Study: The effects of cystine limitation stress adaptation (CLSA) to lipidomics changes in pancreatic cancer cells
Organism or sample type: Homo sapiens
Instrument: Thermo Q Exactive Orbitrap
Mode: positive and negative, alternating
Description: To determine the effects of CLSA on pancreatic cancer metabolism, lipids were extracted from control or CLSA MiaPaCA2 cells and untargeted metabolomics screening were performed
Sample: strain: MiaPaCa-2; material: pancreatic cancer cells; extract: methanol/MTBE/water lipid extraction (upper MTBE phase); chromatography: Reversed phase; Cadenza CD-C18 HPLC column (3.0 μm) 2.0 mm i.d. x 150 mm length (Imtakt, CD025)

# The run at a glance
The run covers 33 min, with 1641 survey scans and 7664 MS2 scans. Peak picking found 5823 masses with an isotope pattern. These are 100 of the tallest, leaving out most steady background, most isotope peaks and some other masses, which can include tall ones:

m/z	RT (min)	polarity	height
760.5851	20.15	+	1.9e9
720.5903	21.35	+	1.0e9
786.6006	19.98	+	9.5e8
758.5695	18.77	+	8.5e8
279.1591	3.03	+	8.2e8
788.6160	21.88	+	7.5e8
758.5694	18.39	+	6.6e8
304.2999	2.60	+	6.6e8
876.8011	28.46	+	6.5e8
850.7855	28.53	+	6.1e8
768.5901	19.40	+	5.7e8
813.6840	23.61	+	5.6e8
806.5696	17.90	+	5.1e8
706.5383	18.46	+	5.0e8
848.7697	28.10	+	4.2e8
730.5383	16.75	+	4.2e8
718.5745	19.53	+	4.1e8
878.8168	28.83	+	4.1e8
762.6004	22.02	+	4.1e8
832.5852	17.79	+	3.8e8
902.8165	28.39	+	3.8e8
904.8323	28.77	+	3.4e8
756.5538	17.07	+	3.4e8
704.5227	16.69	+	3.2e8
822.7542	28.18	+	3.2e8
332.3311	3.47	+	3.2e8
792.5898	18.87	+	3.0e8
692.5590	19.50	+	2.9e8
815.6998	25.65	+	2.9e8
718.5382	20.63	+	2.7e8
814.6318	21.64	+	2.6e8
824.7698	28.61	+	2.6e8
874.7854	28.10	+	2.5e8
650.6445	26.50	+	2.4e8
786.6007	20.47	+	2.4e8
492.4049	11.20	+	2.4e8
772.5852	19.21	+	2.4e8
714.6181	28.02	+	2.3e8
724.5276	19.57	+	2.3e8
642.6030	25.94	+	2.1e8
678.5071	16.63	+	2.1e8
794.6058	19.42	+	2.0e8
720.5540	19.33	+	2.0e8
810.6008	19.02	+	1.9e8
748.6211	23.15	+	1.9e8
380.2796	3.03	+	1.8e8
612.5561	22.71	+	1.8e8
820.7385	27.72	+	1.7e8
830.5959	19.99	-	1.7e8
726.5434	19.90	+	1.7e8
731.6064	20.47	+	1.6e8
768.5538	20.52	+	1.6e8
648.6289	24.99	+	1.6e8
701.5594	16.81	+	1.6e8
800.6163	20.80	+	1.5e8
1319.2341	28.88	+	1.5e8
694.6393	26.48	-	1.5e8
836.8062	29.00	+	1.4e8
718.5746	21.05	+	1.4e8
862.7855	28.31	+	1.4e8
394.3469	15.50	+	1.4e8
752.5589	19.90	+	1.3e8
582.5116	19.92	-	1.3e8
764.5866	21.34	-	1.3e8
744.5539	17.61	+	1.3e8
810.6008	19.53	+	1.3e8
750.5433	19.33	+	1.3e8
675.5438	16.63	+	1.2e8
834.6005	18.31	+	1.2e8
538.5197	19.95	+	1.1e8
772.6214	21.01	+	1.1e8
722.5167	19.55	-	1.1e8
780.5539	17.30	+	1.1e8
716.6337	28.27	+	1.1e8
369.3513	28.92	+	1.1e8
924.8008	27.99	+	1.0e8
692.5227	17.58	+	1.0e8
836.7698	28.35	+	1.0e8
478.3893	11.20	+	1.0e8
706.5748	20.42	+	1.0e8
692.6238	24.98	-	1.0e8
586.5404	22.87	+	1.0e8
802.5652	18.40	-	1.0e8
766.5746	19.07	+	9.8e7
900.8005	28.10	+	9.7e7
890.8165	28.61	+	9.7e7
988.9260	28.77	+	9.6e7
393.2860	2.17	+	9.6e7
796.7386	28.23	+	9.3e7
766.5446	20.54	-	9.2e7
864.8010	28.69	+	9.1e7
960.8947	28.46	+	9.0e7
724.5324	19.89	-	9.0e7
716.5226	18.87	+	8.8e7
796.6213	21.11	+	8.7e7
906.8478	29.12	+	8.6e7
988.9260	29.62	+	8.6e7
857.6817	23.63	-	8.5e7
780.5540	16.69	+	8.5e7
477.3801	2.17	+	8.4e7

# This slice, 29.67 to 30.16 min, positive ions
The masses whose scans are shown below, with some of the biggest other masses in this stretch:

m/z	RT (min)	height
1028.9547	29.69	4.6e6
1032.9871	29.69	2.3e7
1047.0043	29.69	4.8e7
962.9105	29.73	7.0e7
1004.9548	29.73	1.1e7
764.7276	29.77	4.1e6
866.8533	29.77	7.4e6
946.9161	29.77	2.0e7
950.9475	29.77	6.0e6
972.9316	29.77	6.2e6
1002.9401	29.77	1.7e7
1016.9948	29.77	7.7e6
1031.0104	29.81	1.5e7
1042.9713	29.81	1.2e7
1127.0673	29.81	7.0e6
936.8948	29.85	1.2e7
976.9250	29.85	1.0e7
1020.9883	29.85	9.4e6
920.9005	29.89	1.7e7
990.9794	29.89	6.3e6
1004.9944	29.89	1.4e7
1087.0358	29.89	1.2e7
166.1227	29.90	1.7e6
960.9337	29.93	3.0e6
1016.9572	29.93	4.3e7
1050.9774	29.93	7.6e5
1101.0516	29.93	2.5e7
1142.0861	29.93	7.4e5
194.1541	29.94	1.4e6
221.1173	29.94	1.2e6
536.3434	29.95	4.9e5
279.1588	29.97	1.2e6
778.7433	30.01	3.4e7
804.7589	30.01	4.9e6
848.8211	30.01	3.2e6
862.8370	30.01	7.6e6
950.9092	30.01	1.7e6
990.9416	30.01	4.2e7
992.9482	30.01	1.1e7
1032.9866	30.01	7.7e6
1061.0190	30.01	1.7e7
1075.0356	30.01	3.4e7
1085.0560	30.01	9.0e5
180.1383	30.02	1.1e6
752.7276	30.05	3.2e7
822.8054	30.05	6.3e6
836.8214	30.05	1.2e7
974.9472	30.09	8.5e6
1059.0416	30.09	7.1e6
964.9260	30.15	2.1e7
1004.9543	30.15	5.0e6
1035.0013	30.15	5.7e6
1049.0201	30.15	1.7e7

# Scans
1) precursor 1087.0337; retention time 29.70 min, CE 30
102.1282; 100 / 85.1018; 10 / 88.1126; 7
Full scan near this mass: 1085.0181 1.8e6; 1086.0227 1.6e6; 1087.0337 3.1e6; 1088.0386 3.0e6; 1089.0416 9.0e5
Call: By mass alone: 102.1282 C6H16N+, 88.1126 C5H14N+, 85.1018 C6H13+.

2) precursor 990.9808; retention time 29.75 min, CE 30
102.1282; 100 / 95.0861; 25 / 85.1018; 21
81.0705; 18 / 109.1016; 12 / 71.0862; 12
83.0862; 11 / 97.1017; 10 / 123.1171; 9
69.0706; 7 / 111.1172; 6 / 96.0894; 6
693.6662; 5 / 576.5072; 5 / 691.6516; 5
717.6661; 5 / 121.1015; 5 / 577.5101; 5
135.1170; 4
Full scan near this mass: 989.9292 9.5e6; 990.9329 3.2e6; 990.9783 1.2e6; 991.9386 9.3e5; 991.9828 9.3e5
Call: By mass alone: 123.1171 C9H15+, 111.1172 C8H15+, 109.1016 C8H13+, 102.1282 C6H16N+, 97.1017 C7H13+, 95.0861 C7H11+, 85.1018 C6H13+, 83.0862 C6H11+, 81.0705 C6H9+, 71.0862 C5H11+, 69.0706 C5H9+. The spectrum may be mixed.

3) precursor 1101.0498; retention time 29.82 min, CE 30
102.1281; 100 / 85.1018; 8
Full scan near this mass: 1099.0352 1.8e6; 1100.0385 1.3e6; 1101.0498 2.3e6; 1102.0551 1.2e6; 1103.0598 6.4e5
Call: Best ion formula, uncertain: C71H138NO6+.
Peaks: m/z 85.1018 C6H13+

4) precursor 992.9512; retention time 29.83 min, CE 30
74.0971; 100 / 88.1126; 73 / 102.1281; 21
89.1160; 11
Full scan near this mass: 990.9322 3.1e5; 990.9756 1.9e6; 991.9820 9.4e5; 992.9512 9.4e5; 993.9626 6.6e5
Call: By mass alone: 102.1281 C6H16N+, 88.1126 C5H14N+, 74.0971 C4H12N+.

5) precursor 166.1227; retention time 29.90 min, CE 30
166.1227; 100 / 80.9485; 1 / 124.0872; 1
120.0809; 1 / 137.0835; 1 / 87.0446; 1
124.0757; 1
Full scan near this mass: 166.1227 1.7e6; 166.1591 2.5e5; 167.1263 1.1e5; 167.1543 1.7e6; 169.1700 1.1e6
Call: Best ion formula, uncertain: C10H16NO+.

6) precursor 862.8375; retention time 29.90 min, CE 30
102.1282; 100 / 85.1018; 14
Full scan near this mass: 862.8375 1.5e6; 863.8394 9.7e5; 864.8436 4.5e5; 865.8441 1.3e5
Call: By mass alone: 102.1282 C6H16N+, 85.1018 C6H13+.

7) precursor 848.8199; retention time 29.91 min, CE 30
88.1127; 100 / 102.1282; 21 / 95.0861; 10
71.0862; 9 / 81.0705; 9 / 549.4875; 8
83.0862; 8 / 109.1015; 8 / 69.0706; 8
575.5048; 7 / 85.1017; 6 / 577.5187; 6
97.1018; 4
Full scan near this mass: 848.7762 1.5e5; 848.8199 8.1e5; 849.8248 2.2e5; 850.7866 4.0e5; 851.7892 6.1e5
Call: By mass alone: 109.1015 C8H13+, 102.1282 C6H16N+, 95.0861 C7H11+, 88.1127 C5H14N+, 85.1017 C6H13+, 83.0862 C6H11+, 81.0705 C6H9+, 71.0862 C5H11+, 69.0706 C5H9+.

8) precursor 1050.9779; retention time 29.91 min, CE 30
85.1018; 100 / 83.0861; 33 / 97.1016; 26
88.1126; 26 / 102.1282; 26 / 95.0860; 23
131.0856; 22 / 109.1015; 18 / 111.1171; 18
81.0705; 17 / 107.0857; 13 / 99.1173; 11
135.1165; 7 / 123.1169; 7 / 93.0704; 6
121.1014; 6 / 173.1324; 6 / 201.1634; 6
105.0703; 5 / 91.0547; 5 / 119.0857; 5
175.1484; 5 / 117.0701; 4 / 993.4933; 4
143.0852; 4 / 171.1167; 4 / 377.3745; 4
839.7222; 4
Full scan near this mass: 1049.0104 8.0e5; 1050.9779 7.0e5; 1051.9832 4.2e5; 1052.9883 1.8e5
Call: By mass alone: 173.1324 C13H17+, 135.1165 C10H15+, 131.0856 C10H11+, 123.1169 C9H15+, 121.1014 C9H13+, 119.0857 C9H11+, 111.1171 C8H15+, 109.1015 C8H13+, 107.0857 C8H11+, 105.0703 C8H9+, 102.1282 C6H16N+, 99.1173 C7H15+, 97.1016 C7H13+, 95.0860 C7H11+, 93.0704 C7H9+, 91.0547 C7H7+, 88.1126 C5H14N+, 85.1018 C6H13+, 83.0861 C6H11+, 81.0705 C6H9+.

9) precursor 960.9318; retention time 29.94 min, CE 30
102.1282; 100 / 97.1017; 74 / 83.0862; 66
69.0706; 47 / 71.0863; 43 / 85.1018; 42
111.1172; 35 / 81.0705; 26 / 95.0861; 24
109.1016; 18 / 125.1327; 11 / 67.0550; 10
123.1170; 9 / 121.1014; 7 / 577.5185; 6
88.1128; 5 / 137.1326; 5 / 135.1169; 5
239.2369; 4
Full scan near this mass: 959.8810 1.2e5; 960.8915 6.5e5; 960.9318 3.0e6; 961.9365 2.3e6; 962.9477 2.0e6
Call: By mass alone: 125.1327 C9H17+, 123.1170 C9H15+, 121.1014 C9H13+, 111.1172 C8H15+, 109.1016 C8H13+, 102.1282 C6H16N+, 97.1017 C7H13+, 95.0861 C7H11+, 88.1128 C5H14N+, 85.1018 C6H13+, 83.0862 C6H11+, 81.0705 C6H9+, 71.0863 C5H11+, 69.0706 C5H9+, 67.0550 C5H7+.

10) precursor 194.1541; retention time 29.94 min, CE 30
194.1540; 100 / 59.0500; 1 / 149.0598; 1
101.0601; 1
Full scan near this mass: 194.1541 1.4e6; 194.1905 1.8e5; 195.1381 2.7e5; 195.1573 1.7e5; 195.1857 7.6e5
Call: Composition C12H20NO+; not identified further. A better scan would help confirm this.

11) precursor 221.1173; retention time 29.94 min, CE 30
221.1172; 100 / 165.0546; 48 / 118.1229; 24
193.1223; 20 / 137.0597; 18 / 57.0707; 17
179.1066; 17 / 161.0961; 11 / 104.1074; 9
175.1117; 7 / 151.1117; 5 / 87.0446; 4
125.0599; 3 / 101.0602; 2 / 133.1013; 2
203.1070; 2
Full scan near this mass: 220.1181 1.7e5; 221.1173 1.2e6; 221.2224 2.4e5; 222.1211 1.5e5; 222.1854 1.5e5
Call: Likely formula C13H16O3 ([M+H]+, ion C13H17O3+).
Peaks: m/z 57.0707 C4H9+ (loss of C9H8O3); m/z 87.0446 C4H7O2+ (loss of C9H10O); m/z 101.0602 C5H9O2+ (loss of C8H8O); m/z 125.0599 C7H9O2+ (loss of C6H8O); m/z 133.1013 C10H13+ (loss of C3H4O3); m/z 137.0597 C8H9O2+ (loss of C5H8O); m/z 151.1117 C10H15O+ (loss of C3H2O2); m/z 161.0961 C11H13O+ (loss of C2H4O2); m/z 165.0546 C9H9O3+ (loss of C4H8); m/z 175.1117 C12H15O+ (loss of CH2O2); m/z 179.1066 C11H15O2+ (loss of C2H2O); m/z 193.1223 C12H17O2+ (loss of CO); m/z 203.1070 C13H15O2+ (loss of H2O); m/z 221.1172 C13H17O3+ (precursor)

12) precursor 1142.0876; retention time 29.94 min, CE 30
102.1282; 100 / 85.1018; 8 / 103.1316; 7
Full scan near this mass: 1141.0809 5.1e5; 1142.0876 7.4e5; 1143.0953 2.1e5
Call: By mass alone: 102.1282 C6H16N+, 85.1018 C6H13+.

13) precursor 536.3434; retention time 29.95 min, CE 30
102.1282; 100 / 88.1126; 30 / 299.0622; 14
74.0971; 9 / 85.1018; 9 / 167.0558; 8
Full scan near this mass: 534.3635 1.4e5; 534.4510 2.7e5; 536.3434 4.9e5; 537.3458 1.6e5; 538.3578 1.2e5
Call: Tentative formulas, best first: C26H50NO10+, score 0.84. Assuming C26H50NO10+: fragments: 167.0558 C5H11O6+, 85.1018 C6H13+.

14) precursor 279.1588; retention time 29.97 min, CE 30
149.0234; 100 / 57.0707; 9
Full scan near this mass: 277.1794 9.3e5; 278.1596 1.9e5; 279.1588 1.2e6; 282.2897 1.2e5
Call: Likely formula C16H22O4 ([M+H]+, ion C16H23O4+). Class: Benzene and substituted derivatives.
Peaks: m/z 57.0707 C4H9+; m/z 149.0234 C8H5O3+ (loss of C8H18O)

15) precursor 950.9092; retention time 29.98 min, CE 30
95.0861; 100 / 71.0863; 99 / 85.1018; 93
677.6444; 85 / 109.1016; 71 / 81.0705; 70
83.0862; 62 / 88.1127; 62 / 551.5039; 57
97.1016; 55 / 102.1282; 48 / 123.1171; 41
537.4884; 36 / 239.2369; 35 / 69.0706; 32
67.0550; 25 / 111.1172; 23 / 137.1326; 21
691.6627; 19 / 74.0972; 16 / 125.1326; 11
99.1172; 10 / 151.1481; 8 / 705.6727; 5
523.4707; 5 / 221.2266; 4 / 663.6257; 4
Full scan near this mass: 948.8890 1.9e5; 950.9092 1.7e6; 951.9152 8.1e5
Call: Composition C60H120NO6+; not identified further.
Peaks: m/z 67.0550 C5H7+; m/z 69.0706 C5H9+; m/z 71.0863 C5H11+; m/z 81.0705 C6H9+; m/z 83.0862 C6H11+; m/z 85.1018 C6H13+; m/z 95.0861 C7H11+; m/z 97.1016 C7H13+; m/z 99.1172 C7H15+; m/z 109.1016 C8H13+; m/z 111.1172 C8H15+; m/z 123.1171 C9H15+; m/z 125.1326 C9H17+; m/z 137.1326 C10H17+; m/z 151.1481 C11H19+; m/z 221.2266 C16H29+; m/z 239.2369 C16H31O+; m/z 523.4707 C33H63O4+; m/z 537.4884 C34H65O4+; m/z 551.5039 C35H67O4+; m/z 677.6444 C44H85O4+; m/z 691.6627 C45H87O4+

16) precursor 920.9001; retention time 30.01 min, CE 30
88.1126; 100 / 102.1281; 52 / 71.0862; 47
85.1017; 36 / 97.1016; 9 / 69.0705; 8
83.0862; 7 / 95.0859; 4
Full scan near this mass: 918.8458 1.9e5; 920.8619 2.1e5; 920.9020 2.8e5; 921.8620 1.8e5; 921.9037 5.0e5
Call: By mass alone: 102.1281 C6H16N+, 97.1016 C7H13+, 88.1126 C5H14N+, 85.1017 C6H13+, 83.0862 C6H11+, 71.0862 C5H11+, 69.0705 C5H9+.

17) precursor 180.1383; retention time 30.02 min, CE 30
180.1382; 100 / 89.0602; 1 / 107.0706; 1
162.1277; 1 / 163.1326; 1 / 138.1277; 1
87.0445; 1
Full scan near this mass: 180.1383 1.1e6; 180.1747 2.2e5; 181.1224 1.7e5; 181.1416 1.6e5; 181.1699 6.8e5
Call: Best ion formula, uncertain: C11H18NO+.

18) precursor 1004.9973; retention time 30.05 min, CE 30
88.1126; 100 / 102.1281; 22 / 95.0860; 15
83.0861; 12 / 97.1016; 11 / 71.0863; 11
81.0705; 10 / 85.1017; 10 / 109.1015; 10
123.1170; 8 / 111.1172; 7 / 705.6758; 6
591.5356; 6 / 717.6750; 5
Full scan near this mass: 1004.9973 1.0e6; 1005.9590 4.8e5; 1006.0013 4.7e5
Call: By mass alone: 123.1170 C9H15+, 111.1172 C8H15+, 109.1015 C8H13+, 102.1281 C6H16N+, 97.1016 C7H13+, 95.0860 C7H11+, 88.1126 C5H14N+, 85.1017 C6H13+, 83.0861 C6H11+, 81.0705 C6H9+, 71.0863 C5H11+.

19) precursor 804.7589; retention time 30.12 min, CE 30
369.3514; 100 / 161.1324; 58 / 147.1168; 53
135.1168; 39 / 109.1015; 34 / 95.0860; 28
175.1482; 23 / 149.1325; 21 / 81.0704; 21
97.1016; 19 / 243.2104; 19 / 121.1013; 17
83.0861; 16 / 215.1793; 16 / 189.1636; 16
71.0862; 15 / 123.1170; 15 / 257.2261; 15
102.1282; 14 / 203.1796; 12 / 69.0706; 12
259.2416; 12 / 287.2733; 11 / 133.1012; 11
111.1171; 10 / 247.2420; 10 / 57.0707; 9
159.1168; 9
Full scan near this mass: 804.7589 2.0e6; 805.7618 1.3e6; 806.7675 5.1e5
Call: Level 4: C55H98NO2+.
Peaks: m/z 57.0707 C4H9+; m/z 69.0706 C5H9+; m/z 71.0862 C5H11+; m/z 81.0704 C6H9+; m/z 83.0861 C6H11+; m/z 95.0860 C7H11+; m/z 97.1016 C7H13+; m/z 102.1282 C6H16N+; m/z 109.1015 C8H13+; m/z 111.1171 C8H15+; m/z 121.1013 C9H13+; m/z 123.1170 C9H15+; m/z 133.1012 C10H13+; m/z 135.1168 C10H15+; m/z 147.1168 C11H15+; m/z 149.1325 C11H17+; m/z 159.1168 C12H15+; m/z 161.1324 C12H17+; m/z 175.1482 C13H19+; m/z 189.1636 C14H21+; m/z 203.1796 C15H23+; m/z 215.1793 C16H23+; m/z 243.2104 C18H27+; m/z 247.2420 C18H31+; m/z 257.2261 C19H29+; m/z 259.2416 C19H31+; m/z 287.2733 C21H35+; m/z 369.3514 C27H45+

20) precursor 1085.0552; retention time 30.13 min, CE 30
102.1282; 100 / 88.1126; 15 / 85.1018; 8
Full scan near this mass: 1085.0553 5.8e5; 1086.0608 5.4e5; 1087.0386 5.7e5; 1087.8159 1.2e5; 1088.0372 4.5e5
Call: By mass alone: 102.1282 C6H16N+, 88.1126 C5H14N+, 85.1018 C6H13+.

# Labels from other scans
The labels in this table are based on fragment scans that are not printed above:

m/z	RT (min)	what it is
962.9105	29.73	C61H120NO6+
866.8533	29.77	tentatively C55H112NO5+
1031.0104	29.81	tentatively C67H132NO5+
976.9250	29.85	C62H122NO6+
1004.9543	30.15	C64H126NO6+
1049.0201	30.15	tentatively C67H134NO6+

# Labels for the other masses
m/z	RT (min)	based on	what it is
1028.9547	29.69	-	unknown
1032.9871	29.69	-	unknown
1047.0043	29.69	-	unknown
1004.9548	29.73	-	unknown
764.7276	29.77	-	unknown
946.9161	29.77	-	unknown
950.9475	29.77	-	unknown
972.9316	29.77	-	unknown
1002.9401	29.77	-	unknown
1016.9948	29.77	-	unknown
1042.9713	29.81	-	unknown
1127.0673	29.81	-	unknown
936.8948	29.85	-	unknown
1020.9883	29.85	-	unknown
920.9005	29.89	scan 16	unknown
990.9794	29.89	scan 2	unknown
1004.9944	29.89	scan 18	unknown
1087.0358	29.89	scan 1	unknown
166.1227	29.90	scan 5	tentatively C10H16NO+
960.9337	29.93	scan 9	unknown
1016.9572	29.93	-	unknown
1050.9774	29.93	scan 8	unknown
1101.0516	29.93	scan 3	tentatively C71H138NO6+
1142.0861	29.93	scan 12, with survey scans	probably an isotope peak of 1141.0813
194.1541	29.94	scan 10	probably C12H20NO+
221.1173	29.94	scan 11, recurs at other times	probably C13H16O3 [M+H]+ (perhaps background, or a peak's tail)
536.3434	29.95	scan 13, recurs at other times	unknown (perhaps background, or a peak's tail)
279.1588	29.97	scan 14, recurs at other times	probably C16H22O4 [M+H]+ (perhaps background, or a peak's tail)
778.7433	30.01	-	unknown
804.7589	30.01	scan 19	C55H98NO2+
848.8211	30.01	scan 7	unknown
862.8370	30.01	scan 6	unknown
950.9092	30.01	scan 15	C60H120NO6+
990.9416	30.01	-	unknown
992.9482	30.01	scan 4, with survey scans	probably an isotope peak of 990.9416
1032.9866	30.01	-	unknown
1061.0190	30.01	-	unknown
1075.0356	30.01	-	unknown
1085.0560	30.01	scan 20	unknown
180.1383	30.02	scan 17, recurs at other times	tentatively C11H18NO+ (perhaps background, or a peak's tail)
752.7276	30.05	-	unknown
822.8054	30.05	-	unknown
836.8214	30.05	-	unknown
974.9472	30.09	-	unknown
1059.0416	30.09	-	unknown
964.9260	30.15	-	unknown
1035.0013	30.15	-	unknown